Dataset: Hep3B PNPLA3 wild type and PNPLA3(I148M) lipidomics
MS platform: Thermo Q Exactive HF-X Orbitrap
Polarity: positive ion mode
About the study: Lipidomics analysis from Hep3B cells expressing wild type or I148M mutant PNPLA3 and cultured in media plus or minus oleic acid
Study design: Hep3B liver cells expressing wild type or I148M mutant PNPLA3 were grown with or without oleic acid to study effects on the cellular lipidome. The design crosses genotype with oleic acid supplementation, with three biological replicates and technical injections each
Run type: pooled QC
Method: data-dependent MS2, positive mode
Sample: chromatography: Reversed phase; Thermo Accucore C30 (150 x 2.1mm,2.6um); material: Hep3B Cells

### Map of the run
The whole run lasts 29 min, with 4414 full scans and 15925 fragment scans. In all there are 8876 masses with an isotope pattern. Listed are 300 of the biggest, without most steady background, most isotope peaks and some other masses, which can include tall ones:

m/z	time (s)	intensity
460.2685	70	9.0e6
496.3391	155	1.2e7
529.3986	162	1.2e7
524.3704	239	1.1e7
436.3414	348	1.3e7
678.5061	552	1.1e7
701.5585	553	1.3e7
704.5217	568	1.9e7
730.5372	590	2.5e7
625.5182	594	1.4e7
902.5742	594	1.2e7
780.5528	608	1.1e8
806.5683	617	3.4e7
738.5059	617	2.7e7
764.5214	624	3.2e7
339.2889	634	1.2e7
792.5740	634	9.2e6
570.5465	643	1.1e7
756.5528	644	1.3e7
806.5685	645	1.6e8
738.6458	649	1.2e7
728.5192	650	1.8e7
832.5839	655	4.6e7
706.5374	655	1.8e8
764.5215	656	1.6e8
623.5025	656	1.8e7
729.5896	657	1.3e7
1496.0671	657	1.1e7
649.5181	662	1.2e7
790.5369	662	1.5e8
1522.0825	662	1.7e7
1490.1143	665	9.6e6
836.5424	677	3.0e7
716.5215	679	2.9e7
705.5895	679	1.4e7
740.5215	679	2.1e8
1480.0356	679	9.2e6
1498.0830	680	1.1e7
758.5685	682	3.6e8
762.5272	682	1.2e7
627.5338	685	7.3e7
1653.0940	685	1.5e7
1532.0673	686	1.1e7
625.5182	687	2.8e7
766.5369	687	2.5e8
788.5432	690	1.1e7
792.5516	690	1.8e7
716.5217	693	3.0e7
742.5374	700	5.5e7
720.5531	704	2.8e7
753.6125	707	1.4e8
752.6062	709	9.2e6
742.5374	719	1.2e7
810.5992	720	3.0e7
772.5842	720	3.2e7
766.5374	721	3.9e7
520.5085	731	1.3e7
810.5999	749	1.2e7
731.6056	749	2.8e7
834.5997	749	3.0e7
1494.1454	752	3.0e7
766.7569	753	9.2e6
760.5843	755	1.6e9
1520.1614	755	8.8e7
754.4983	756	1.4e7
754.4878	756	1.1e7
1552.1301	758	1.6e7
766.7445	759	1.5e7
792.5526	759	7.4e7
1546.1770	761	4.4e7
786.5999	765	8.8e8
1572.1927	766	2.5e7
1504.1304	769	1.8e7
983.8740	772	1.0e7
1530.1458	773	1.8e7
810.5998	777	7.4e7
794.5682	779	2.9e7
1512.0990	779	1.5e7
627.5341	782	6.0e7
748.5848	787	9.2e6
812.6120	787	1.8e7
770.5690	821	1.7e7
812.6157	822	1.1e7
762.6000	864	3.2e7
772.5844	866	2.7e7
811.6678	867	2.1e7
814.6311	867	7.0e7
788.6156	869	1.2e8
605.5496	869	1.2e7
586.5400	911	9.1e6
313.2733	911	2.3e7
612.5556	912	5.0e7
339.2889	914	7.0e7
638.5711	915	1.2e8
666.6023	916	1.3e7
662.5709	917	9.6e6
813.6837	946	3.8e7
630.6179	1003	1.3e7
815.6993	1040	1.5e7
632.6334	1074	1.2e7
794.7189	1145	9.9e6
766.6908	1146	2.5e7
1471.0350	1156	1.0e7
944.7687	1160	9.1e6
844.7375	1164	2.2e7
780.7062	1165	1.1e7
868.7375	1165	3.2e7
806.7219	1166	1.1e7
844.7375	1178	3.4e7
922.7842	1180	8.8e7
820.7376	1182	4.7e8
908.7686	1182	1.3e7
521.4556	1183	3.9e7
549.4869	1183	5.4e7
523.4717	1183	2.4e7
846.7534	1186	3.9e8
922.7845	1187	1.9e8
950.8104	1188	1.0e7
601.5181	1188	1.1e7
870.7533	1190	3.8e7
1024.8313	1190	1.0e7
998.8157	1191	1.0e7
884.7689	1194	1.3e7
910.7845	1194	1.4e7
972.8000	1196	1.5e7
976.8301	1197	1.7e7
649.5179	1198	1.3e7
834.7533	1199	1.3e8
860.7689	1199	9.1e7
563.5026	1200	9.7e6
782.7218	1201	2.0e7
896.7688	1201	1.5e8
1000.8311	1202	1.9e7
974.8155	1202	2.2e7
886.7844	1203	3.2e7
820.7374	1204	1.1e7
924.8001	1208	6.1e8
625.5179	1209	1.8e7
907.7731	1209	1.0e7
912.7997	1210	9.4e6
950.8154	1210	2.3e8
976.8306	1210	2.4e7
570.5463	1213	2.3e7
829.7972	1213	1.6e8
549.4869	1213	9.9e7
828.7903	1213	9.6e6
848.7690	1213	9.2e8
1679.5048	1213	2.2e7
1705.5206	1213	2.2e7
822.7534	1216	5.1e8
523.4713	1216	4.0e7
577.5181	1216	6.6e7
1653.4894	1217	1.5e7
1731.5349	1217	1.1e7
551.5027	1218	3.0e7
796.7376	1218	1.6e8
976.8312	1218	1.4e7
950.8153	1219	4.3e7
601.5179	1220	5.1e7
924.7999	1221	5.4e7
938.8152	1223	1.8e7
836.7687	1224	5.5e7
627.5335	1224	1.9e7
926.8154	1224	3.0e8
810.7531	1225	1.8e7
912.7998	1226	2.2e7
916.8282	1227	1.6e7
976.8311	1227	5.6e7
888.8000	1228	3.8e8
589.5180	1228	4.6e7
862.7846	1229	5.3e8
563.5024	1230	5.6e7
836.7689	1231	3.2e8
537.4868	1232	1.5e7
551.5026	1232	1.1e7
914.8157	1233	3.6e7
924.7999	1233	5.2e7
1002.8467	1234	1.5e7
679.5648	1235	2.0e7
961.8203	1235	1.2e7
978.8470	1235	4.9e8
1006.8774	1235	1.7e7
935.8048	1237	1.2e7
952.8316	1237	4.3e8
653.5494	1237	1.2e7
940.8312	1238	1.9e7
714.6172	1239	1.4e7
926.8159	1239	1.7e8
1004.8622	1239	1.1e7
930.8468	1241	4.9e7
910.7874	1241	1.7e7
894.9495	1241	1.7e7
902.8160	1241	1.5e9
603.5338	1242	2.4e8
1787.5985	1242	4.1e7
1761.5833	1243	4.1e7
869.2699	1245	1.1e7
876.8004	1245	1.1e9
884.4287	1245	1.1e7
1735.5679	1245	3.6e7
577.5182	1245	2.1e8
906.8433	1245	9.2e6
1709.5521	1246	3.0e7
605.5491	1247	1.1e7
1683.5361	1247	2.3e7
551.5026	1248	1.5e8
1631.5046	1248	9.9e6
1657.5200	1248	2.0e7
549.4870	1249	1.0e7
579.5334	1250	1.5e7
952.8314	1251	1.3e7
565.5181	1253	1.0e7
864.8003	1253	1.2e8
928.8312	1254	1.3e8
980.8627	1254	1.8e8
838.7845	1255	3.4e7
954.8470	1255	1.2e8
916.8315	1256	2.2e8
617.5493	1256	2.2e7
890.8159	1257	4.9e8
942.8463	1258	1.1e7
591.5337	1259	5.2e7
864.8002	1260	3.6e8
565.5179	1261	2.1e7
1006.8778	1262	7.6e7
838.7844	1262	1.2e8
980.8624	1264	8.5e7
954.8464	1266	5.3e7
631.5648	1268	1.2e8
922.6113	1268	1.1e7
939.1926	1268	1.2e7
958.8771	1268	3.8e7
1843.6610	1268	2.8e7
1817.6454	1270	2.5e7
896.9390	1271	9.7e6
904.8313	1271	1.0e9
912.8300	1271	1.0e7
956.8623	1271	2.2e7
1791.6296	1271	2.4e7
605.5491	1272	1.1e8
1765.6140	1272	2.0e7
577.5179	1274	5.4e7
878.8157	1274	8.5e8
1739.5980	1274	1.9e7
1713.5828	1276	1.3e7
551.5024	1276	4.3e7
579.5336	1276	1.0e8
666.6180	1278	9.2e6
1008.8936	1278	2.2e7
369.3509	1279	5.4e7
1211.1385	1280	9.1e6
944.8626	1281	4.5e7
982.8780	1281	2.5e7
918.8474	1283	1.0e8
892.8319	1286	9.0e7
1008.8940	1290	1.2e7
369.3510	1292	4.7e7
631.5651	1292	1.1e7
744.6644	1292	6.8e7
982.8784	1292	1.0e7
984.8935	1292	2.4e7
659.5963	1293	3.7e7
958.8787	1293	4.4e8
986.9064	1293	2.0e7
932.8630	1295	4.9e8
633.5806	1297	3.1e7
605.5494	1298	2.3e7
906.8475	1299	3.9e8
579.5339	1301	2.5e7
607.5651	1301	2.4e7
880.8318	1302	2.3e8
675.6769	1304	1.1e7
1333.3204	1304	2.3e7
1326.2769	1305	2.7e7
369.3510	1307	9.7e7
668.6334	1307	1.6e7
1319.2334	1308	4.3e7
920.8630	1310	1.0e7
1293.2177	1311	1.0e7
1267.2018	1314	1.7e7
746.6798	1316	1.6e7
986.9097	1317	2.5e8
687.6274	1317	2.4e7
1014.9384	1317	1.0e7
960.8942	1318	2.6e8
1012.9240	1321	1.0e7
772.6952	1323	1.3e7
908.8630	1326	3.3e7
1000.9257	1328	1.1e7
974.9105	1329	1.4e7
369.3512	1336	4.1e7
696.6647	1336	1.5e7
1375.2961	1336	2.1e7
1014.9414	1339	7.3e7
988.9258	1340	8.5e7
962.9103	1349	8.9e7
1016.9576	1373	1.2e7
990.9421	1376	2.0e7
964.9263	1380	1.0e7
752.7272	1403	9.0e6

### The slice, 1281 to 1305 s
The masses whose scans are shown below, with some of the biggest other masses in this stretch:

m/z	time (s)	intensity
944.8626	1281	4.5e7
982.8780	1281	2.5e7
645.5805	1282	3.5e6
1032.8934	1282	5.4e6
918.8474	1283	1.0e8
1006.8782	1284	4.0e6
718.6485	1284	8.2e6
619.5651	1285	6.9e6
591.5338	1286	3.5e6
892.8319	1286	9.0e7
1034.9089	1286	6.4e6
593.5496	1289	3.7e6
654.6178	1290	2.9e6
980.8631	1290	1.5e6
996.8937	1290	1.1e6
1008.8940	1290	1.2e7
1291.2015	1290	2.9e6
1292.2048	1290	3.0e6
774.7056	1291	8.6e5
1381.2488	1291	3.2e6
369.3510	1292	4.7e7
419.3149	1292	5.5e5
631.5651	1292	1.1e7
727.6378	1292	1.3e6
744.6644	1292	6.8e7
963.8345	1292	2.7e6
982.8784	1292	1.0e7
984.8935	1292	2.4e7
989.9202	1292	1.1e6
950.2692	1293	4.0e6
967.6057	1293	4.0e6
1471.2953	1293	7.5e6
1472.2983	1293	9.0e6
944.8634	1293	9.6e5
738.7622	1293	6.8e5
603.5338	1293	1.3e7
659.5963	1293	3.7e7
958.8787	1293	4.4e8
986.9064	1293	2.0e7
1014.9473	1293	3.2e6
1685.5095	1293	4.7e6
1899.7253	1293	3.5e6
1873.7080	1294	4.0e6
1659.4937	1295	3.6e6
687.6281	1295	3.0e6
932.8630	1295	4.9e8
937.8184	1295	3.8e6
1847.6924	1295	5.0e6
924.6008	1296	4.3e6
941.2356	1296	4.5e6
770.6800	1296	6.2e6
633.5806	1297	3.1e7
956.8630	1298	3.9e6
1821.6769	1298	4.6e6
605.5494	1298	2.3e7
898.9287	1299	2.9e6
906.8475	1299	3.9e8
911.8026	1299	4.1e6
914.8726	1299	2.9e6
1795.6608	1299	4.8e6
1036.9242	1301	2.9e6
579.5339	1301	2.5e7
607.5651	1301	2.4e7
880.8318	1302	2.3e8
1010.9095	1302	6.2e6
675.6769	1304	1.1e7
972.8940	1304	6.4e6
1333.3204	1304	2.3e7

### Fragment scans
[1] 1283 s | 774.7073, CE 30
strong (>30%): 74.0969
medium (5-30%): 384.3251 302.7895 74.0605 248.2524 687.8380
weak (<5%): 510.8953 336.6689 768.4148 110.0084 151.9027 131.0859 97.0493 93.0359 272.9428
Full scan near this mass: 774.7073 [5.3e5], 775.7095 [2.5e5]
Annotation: Unknown.

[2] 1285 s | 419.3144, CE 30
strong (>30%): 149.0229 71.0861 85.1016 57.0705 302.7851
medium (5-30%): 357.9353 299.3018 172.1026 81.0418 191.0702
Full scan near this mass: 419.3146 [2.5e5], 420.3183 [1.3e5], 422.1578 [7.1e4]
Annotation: Likely formula C26H42O4 ([M+H]+, ion C26H43O4+). Likely class: Benzene and substituted derivatives.
Peak assignments: m/z 57.0705 C4H9+; m/z 71.0861 C5H11+; m/z 85.1016 C6H13+; m/z 149.0229 C8H5O3+; m/z 191.0702 C11H11O3+

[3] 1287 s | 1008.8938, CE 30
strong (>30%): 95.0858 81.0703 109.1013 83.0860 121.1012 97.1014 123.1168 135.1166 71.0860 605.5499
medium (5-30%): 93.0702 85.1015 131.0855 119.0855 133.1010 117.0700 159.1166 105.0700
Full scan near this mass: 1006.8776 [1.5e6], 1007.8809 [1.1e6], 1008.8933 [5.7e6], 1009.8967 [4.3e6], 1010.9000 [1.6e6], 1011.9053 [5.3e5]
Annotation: Best ion formula, uncertain: C65H118NO6+.
Peak assignments: m/z 71.0860 C5H11+; m/z 81.0703 C6H9+; m/z 83.0860 C6H11+; m/z 85.1015 C6H13+; m/z 93.0702 C7H9+; m/z 95.0858 C7H11+; m/z 97.1014 C7H13+; m/z 105.0700 C8H9+; m/z 109.1013 C8H13+; m/z 117.0700 C9H9+; m/z 119.0855 C9H11+; m/z 121.1012 C9H13+; m/z 123.1168 C9H15+; m/z 131.0855 C10H11+; m/z 133.1010 C10H13+; m/z 135.1166 C10H15+; m/z 159.1166 C12H15+

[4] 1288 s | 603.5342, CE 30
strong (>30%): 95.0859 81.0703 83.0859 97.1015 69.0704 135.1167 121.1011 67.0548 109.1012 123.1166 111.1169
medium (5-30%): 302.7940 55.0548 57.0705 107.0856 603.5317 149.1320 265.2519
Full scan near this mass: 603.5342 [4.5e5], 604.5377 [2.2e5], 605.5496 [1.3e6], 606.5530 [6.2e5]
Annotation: The ion is C39H71O4+. Likely class: Glycerolipids.
Peak assignments: m/z 55.0548 C4H7+; m/z 57.0705 C4H9+; m/z 67.0548 C5H7+; m/z 69.0704 C5H9+; m/z 81.0703 C6H9+; m/z 83.0859 C6H11+; m/z 95.0859 C7H11+; m/z 97.1015 C7H13+; m/z 107.0856 C8H11+; m/z 109.1012 C8H13+; m/z 111.1169 C8H15+; m/z 121.1011 C9H13+; m/z 123.1166 C9H15+; m/z 135.1167 C10H15+; m/z 149.1320 C11H17+; m/z 603.5317 C39H71O4+ (precursor)

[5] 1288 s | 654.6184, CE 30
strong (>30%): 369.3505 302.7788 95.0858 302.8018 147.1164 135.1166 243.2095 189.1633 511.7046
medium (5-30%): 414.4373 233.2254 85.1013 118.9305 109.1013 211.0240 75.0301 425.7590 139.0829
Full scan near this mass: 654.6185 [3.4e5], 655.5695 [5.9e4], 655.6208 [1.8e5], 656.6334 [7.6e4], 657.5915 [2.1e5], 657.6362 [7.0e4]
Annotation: Fragments are those of a cholesteryl ester. Mass fits CE 17:1, C44H76O2, as [M+NH4]+. Double-bond position and branching are not determined.
Peak assignments: m/z 85.1013 C6H13+; m/z 95.0858 C7H11+; m/z 109.1013 C8H13+; m/z 135.1166 C10H15+; m/z 147.1164 C11H15+; m/z 189.1633 C14H21+

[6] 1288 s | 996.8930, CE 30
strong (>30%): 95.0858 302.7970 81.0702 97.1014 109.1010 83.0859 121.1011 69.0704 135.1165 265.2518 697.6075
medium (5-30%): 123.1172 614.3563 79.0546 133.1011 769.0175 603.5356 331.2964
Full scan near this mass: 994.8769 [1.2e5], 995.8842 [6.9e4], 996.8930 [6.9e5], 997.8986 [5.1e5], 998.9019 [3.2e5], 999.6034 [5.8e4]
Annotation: Likely formula C64H114O6 ([M+NH4]+, ion C64H118NO6+).
Peak assignments: m/z 69.0704 C5H9+; m/z 79.0546 C6H7+; m/z 81.0702 C6H9+; m/z 83.0859 C6H11+; m/z 95.0858 C7H11+; m/z 97.1014 C7H13+; m/z 109.1010 C8H13+; m/z 121.1011 C9H13+; m/z 123.1172 C9H15+; m/z 133.1011 C10H13+; m/z 135.1165 C10H15+; m/z 603.5356 C39H71O4+

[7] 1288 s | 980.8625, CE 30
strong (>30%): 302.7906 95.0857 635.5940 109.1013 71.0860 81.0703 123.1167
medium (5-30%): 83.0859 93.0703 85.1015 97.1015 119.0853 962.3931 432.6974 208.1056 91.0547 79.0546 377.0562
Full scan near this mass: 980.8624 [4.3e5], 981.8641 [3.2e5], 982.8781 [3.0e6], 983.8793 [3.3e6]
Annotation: The ion is C63H114NO6+.
Peak assignments: m/z 71.0860 C5H11+; m/z 79.0546 C6H7+; m/z 81.0703 C6H9+; m/z 83.0859 C6H11+; m/z 85.1015 C6H13+; m/z 91.0547 C7H7+; m/z 93.0703 C7H9+; m/z 95.0857 C7H11+; m/z 97.1015 C7H13+; m/z 109.1013 C8H13+; m/z 119.0853 C9H11+; m/z 123.1167 C9H15+

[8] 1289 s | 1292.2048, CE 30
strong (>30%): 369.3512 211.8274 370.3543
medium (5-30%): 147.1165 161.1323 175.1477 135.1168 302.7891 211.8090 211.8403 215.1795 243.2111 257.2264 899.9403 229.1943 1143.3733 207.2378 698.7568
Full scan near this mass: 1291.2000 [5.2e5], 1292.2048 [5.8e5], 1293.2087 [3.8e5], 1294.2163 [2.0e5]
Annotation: No confident match or formula.

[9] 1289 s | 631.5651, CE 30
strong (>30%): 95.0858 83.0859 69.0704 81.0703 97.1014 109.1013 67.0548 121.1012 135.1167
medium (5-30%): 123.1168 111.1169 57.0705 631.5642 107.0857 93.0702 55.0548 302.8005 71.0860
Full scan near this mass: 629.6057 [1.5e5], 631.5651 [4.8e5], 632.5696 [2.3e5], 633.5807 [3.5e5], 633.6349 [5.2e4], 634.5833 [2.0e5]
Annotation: The ion is C41H75O4+. Likely class: Glycerolipids.
Peak assignments: m/z 55.0548 C4H7+; m/z 57.0705 C4H9+; m/z 67.0548 C5H7+; m/z 69.0704 C5H9+; m/z 71.0860 C5H11+; m/z 81.0703 C6H9+; m/z 83.0859 C6H11+; m/z 93.0702 C7H9+; m/z 95.0858 C7H11+; m/z 97.1014 C7H13+; m/z 107.0857 C8H11+; m/z 109.1013 C8H13+; m/z 111.1169 C8H15+; m/z 121.1012 C9H13+; m/z 123.1168 C9H15+; m/z 135.1167 C10H15+; m/z 631.5642 C41H75O4+ (precursor)

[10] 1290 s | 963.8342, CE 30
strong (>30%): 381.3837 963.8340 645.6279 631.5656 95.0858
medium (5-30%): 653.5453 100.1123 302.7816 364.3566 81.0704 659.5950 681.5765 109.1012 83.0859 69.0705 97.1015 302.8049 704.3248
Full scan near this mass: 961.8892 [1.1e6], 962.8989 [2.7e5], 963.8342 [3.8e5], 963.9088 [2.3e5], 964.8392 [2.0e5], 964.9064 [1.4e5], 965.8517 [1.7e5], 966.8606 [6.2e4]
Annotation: Best ion formula, uncertain: C61H112NaO6+.

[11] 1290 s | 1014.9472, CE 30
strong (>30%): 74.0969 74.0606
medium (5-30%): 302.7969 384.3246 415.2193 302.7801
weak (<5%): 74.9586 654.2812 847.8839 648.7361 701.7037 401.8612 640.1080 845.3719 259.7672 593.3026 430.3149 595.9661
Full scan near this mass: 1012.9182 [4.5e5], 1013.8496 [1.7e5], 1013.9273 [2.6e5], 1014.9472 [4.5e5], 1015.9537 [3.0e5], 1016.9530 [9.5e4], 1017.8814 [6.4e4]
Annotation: Not annotated.

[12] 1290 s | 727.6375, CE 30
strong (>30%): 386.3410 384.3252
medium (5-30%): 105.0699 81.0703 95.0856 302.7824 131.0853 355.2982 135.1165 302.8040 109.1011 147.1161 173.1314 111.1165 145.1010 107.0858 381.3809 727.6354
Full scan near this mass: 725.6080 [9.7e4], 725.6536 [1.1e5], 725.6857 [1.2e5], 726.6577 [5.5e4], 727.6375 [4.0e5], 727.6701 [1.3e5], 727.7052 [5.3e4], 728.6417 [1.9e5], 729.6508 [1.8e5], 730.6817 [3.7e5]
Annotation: Not annotated.

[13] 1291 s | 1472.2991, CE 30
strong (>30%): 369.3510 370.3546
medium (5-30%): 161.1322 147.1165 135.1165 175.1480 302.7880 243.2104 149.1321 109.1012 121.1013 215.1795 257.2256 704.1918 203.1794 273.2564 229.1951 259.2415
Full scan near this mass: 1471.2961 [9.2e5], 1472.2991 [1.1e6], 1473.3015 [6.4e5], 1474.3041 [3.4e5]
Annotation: Unassigned.

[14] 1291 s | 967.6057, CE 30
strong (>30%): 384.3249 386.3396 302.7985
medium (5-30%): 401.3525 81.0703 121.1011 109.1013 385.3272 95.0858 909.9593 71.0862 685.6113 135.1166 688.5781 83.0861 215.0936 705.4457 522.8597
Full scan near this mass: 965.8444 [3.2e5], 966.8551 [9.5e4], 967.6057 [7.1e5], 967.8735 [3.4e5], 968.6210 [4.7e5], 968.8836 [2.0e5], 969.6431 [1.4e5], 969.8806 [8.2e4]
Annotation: Unknown.

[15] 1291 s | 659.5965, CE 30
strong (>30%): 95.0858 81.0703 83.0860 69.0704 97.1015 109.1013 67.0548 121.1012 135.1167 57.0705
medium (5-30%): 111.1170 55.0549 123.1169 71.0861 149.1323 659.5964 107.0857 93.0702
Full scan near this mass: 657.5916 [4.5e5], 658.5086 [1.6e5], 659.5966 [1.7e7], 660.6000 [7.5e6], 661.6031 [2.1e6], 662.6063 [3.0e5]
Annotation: The ion is C43H79O4+. Likely class: Glycerolipids.
Peak assignments: m/z 55.0549 C4H7+; m/z 57.0705 C4H9+; m/z 67.0548 C5H7+; m/z 69.0704 C5H9+; m/z 71.0861 C5H11+; m/z 81.0703 C6H9+; m/z 83.0860 C6H11+; m/z 93.0702 C7H9+; m/z 95.0858 C7H11+; m/z 97.1015 C7H13+; m/z 107.0857 C8H11+; m/z 109.1013 C8H13+; m/z 111.1170 C8H15+; m/z 121.1012 C9H13+; m/z 123.1169 C9H15+; m/z 135.1167 C10H15+; m/z 149.1323 C11H17+; m/z 659.5964 C43H79O4+ (precursor)

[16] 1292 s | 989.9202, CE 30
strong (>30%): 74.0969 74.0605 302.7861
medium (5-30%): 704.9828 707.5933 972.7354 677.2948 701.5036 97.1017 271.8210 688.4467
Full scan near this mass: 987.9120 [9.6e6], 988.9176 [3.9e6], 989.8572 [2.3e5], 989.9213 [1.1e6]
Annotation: No annotation.

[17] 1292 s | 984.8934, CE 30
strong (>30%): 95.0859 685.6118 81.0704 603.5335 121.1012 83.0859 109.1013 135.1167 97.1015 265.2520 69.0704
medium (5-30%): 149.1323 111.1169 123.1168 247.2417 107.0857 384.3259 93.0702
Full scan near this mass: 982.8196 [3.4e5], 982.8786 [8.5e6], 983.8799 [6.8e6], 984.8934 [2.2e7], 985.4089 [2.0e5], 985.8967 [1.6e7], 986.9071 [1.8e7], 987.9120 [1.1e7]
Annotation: triacylglycerol; TG 60:4; C63H114O6; [M+NH4]+. Sum composition; the individual chains are not resolved.
Peak assignments: m/z 69.0704 C5H9+; m/z 81.0704 C6H9+; m/z 83.0859 C6H11+; m/z 93.0702 C7H9+; m/z 95.0859 C7H11+; m/z 97.1015 C7H13+; m/z 107.0857 C8H11+; m/z 109.1013 C8H13+; m/z 111.1169 C8H15+; m/z 121.1012 C9H13+; m/z 123.1168 C9H15+; m/z 135.1167 C10H15+; m/z 149.1323 C11H17+; m/z 247.2417 C18H31+; m/z 384.3259 C26H42NO+

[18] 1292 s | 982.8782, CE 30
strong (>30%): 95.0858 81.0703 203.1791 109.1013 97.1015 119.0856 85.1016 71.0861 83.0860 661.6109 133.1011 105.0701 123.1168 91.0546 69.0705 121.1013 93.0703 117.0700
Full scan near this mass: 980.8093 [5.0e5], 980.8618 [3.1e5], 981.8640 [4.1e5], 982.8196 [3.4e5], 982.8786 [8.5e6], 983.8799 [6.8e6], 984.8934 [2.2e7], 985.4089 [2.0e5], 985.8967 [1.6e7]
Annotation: Best ion formula, uncertain: C63H116NO6+.
Peak assignments: m/z 69.0705 C5H9+; m/z 71.0861 C5H11+; m/z 81.0703 C6H9+; m/z 83.0860 C6H11+; m/z 85.1016 C6H13+; m/z 91.0546 C7H7+; m/z 93.0703 C7H9+; m/z 95.0858 C7H11+; m/z 97.1015 C7H13+; m/z 105.0701 C8H9+; m/z 109.1013 C8H13+; m/z 117.0700 C9H9+; m/z 119.0856 C9H11+; m/z 121.1013 C9H13+; m/z 123.1168 C9H15+; m/z 133.1011 C10H13+; m/z 203.1791 C15H23+

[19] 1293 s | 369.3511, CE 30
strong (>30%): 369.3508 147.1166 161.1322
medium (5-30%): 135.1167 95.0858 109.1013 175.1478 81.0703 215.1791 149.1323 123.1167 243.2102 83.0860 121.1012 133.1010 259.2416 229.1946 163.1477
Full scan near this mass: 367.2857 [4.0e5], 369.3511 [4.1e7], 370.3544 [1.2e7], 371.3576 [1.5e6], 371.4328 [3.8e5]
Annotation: The ion is C27H45+. Possibly formed in the source.
Peak assignments: m/z 81.0703 C6H9+; m/z 83.0860 C6H11+; m/z 95.0858 C7H11+; m/z 109.1013 C8H13+; m/z 121.1012 C9H13+; m/z 123.1167 C9H15+; m/z 133.1010 C10H13+; m/z 135.1167 C10H15+; m/z 147.1166 C11H15+; m/z 149.1323 C11H17+; m/z 161.1322 C12H17+; m/z 163.1477 C12H19+; m/z 175.1478 C13H19+ (C14H26 lost); m/z 215.1791 C16H23+ (C11H22 lost); m/z 259.2416 C19H31+ (C8H14 lost); m/z 369.3508 C27H45+ (precursor)

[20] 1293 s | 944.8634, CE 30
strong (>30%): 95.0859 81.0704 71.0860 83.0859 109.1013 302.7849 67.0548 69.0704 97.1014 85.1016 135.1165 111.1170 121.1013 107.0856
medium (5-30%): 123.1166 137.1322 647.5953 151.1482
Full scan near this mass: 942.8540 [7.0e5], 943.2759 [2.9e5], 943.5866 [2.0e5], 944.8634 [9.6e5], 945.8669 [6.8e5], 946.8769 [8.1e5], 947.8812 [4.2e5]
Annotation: Likely formula C60H110O6 ([M+NH4]+, ion C60H114NO6+). Likely class: Glycerolipids.
Peak assignments: m/z 67.0548 C5H7+; m/z 69.0704 C5H9+; m/z 71.0860 C5H11+; m/z 81.0704 C6H9+; m/z 83.0859 C6H11+; m/z 85.1016 C6H13+; m/z 95.0859 C7H11+; m/z 97.1014 C7H13+; m/z 107.0856 C8H11+; m/z 109.1013 C8H13+; m/z 111.1170 C8H15+; m/z 121.1013 C9H13+; m/z 123.1166 C9H15+; m/z 135.1165 C10H15+; m/z 137.1322 C10H17+; m/z 151.1482 C11H19+

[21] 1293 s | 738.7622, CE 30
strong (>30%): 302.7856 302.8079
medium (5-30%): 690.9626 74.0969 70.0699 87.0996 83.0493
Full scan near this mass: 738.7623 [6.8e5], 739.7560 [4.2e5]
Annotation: No annotation.

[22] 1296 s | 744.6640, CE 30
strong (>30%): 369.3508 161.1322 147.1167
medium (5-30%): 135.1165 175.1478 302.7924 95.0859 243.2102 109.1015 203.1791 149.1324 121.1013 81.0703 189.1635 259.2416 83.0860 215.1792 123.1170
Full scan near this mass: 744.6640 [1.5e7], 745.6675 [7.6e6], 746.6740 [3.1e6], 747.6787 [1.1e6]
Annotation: Fragments are those of a cholesteryl ester. Mass fits CE 24:5, C51H82O2, as [M+NH4]+. Double-bond position and branching are not determined.
Peak assignments: m/z 81.0703 C6H9+; m/z 83.0860 C6H11+; m/z 95.0859 C7H11+; m/z 109.1015 C8H13+; m/z 121.1013 C9H13+; m/z 123.1170 C9H15+; m/z 135.1165 C10H15+; m/z 147.1167 C11H15+; m/z 149.1324 C11H17+; m/z 161.1322 C12H17+; m/z 175.1478 C13H19+; m/z 189.1635 C14H21+; m/z 203.1791 C15H23+; m/z 215.1792 C16H23+; m/z 259.2416 C19H31+

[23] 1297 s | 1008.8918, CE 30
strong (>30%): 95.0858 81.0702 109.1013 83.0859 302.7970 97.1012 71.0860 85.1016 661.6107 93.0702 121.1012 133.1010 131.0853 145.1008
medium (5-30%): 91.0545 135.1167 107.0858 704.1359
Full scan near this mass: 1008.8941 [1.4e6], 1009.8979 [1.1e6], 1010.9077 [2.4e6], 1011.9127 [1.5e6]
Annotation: Likely formula C65H114O6 ([M+NH4]+, ion C65H118NO6+). Likely class: Glycerolipids.
Peak assignments: m/z 71.0860 C5H11+; m/z 81.0702 C6H9+; m/z 83.0859 C6H11+; m/z 85.1016 C6H13+; m/z 91.0545 C7H7+; m/z 93.0702 C7H9+; m/z 95.0858 C7H11+; m/z 97.1012 C7H13+; m/z 107.0858 C8H11+; m/z 109.1013 C8H13+; m/z 121.1012 C9H13+; m/z 131.0853 C10H11+; m/z 133.1010 C10H13+; m/z 135.1167 C10H15+; m/z 145.1008 C11H13+

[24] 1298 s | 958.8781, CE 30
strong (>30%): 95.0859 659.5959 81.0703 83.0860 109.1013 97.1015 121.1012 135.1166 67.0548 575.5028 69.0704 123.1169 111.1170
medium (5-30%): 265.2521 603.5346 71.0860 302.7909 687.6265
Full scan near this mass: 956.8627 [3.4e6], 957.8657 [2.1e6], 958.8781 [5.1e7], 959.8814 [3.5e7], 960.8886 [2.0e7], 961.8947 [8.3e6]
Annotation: [M+NH4]+ of TG 58:3, C61H112O6 (rule-based lipid annotation).
Peak assignments: m/z 67.0548 C5H7+; m/z 69.0704 C5H9+; m/z 71.0860 C5H11+; m/z 81.0703 C6H9+; m/z 83.0860 C6H11+; m/z 95.0859 C7H11+; m/z 97.1015 C7H13+; m/z 109.1013 C8H13+; m/z 111.1170 C8H15+; m/z 121.1012 C9H13+; m/z 123.1169 C9H15+; m/z 135.1166 C10H15+; m/z 603.5346 C39H71O4+

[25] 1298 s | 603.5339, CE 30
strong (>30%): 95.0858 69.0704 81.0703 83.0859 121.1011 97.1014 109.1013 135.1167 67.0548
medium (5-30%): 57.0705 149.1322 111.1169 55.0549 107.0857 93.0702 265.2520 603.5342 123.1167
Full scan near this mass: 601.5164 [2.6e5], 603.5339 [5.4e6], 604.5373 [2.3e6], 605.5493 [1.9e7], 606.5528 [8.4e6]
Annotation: The ion is C39H71O4+. Likely class: Glycerolipids.
Peak assignments: m/z 55.0549 C4H7+; m/z 57.0705 C4H9+; m/z 67.0548 C5H7+; m/z 69.0704 C5H9+; m/z 81.0703 C6H9+; m/z 83.0859 C6H11+; m/z 93.0702 C7H9+; m/z 95.0858 C7H11+; m/z 97.1014 C7H13+; m/z 107.0857 C8H11+; m/z 109.1013 C8H13+; m/z 111.1169 C8H15+; m/z 121.1011 C9H13+; m/z 123.1167 C9H15+; m/z 135.1167 C10H15+; m/z 149.1322 C11H17+; m/z 603.5342 C39H71O4+ (precursor)

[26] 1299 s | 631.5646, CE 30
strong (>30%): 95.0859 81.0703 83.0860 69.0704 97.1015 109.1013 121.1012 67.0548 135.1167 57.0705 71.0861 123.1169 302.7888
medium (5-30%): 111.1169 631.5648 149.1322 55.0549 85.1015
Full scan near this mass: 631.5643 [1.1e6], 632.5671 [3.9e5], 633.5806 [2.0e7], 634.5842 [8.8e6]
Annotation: The ion is C41H75O4+. Likely class: Glycerolipids.
Peak assignments: m/z 55.0549 C4H7+; m/z 57.0705 C4H9+; m/z 67.0548 C5H7+; m/z 69.0704 C5H9+; m/z 71.0861 C5H11+; m/z 81.0703 C6H9+; m/z 83.0860 C6H11+; m/z 85.1015 C6H13+; m/z 95.0859 C7H11+; m/z 97.1015 C7H13+; m/z 109.1013 C8H13+; m/z 111.1169 C8H15+; m/z 121.1012 C9H13+; m/z 123.1169 C9H15+; m/z 135.1167 C10H15+; m/z 149.1322 C11H17+; m/z 631.5648 C41H75O4+ (precursor)

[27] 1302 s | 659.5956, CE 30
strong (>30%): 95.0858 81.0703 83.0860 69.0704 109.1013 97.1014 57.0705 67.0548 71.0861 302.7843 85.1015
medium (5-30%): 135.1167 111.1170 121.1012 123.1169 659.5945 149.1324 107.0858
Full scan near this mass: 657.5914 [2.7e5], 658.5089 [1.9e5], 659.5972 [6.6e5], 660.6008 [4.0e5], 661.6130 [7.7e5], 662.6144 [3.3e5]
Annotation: Likely formula C43H80O5 ([M+H-H2O]+, ion C43H79O4+).
Peak assignments: m/z 57.0705 C4H9+; m/z 67.0548 C5H7+; m/z 69.0704 C5H9+; m/z 71.0861 C5H11+; m/z 81.0703 C6H9+; m/z 83.0860 C6H11+; m/z 85.1015 C6H13+; m/z 95.0858 C7H11+; m/z 97.1014 C7H13+; m/z 107.0858 C8H11+; m/z 109.1013 C8H13+; m/z 111.1170 C8H15+; m/z 121.1012 C9H13+; m/z 123.1169 C9H15+; m/z 135.1167 C10H15+; m/z 149.1324 C11H17+; m/z 659.5945 C43H79O4+ (precursor)

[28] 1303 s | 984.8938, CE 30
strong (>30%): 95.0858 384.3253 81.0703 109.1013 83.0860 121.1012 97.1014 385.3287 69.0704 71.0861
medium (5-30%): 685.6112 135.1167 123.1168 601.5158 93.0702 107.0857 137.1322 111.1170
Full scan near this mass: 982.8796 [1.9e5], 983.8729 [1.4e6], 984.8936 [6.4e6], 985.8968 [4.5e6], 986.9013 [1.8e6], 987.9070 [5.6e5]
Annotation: [M+NH4]+ of TG 60:4, C63H114O6 (rule-based lipid annotation).
Peak assignments: m/z 69.0704 C5H9+; m/z 71.0861 C5H11+; m/z 81.0703 C6H9+; m/z 83.0860 C6H11+; m/z 93.0702 C7H9+; m/z 95.0858 C7H11+; m/z 97.1014 C7H13+; m/z 107.0857 C8H11+; m/z 109.1013 C8H13+; m/z 111.1170 C8H15+; m/z 121.1012 C9H13+; m/z 123.1168 C9H15+; m/z 135.1167 C10H15+; m/z 137.1322 C10H17+

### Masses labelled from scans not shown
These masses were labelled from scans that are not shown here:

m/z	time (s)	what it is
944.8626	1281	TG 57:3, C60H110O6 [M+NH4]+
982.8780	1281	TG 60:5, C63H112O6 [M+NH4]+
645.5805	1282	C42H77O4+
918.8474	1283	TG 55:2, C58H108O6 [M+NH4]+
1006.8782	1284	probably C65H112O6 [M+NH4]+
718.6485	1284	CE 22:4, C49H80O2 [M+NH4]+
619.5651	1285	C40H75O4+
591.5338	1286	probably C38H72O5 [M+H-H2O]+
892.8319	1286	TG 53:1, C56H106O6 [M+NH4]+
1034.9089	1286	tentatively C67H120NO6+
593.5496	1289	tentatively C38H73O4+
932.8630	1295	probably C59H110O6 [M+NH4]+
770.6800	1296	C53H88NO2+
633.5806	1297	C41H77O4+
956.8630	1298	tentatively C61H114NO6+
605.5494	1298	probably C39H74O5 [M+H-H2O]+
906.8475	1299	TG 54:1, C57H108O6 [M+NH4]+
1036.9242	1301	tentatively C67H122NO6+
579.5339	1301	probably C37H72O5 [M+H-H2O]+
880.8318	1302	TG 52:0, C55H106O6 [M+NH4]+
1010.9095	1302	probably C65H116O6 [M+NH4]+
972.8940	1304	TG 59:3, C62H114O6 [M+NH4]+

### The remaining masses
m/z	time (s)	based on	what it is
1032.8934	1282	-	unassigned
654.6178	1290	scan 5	CE 17:1, C44H76O2 [M+NH4]+
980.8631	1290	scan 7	C63H114NO6+
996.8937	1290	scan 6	probably C64H114O6 [M+NH4]+
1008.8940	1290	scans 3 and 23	probably C65H114O6 [M+NH4]+
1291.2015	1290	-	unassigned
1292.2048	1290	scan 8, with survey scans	probably an isotope peak of 1291.2015
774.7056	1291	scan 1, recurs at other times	unassigned (perhaps background, or a peak's tail)
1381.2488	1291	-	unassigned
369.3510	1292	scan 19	C27H45+
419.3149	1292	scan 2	probably C26H42O4 [M+H]+
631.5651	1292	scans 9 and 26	C41H75O4+
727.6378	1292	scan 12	unassigned
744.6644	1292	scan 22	CE 24:5, C51H82O2 [M+NH4]+
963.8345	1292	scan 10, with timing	probably [M+Na]+ of the molecule that gives 958.8787 (TG 58:3)
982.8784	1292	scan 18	tentatively C63H116NO6+
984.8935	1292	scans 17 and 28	TG 60:4, C63H114O6 [M+NH4]+
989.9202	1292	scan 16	unassigned
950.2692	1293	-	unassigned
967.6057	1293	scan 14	unassigned
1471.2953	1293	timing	probably [2M+NH4]+ of the molecule that gives 744.6644 (CE 24:5)
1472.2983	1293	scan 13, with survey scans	probably an isotope peak of 1471.2953
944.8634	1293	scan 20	probably C60H110O6 [M+NH4]+
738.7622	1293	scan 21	unassigned
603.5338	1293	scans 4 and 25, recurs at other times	C39H71O4+ (perhaps background, or a peak's tail)
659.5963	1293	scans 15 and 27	probably C43H80O5 [M+H-H2O]+
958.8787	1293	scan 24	TG 58:3, C61H112O6 [M+NH4]+
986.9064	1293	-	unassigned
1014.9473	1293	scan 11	unassigned
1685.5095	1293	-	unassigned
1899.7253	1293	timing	probably [2M+NH4]+ of the molecule that gives 958.8787 (TG 58:3)
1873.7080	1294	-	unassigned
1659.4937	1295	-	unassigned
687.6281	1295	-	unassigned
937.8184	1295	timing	probably [M+Na]+ of the molecule that gives 932.8630 (C59H110O6)
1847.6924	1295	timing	probably [2M+NH4]+ of the molecule that gives 932.8630 (C59H110O6)
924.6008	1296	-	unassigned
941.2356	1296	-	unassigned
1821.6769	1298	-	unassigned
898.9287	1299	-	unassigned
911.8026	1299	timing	probably [M+Na]+ of the molecule that gives 906.8475 (TG 54:1)
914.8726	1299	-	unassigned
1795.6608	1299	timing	probably [2M+NH4]+ of the molecule that gives 906.8475 (TG 54:1)
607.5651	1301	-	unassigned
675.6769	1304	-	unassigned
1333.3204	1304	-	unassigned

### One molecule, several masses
- At 1292 s, 2 masses probably come from one molecule, CE 24:5 (C51H82O2): 744.6644 [M+NH4]+ and 1471.2953 [2M+NH4]+.
- At 1293 s, 3 masses probably come from one molecule, TG 58:3 (C61H112O6): 958.8787 [M+NH4]+, 963.8345 [M+Na]+ and 1899.7253 [2M+NH4]+.
- At 1295 s, 3 masses probably come from one molecule, C59H110O6: 932.8630 [M+NH4]+, 937.8184 [M+Na]+ and 1847.6924 [2M+NH4]+.
- At 1299 s, 3 masses probably come from one molecule, TG 54:1 (C57H108O6): 906.8475 [M+NH4]+, 911.8026 [M+Na]+ and 1795.6608 [2M+NH4]+.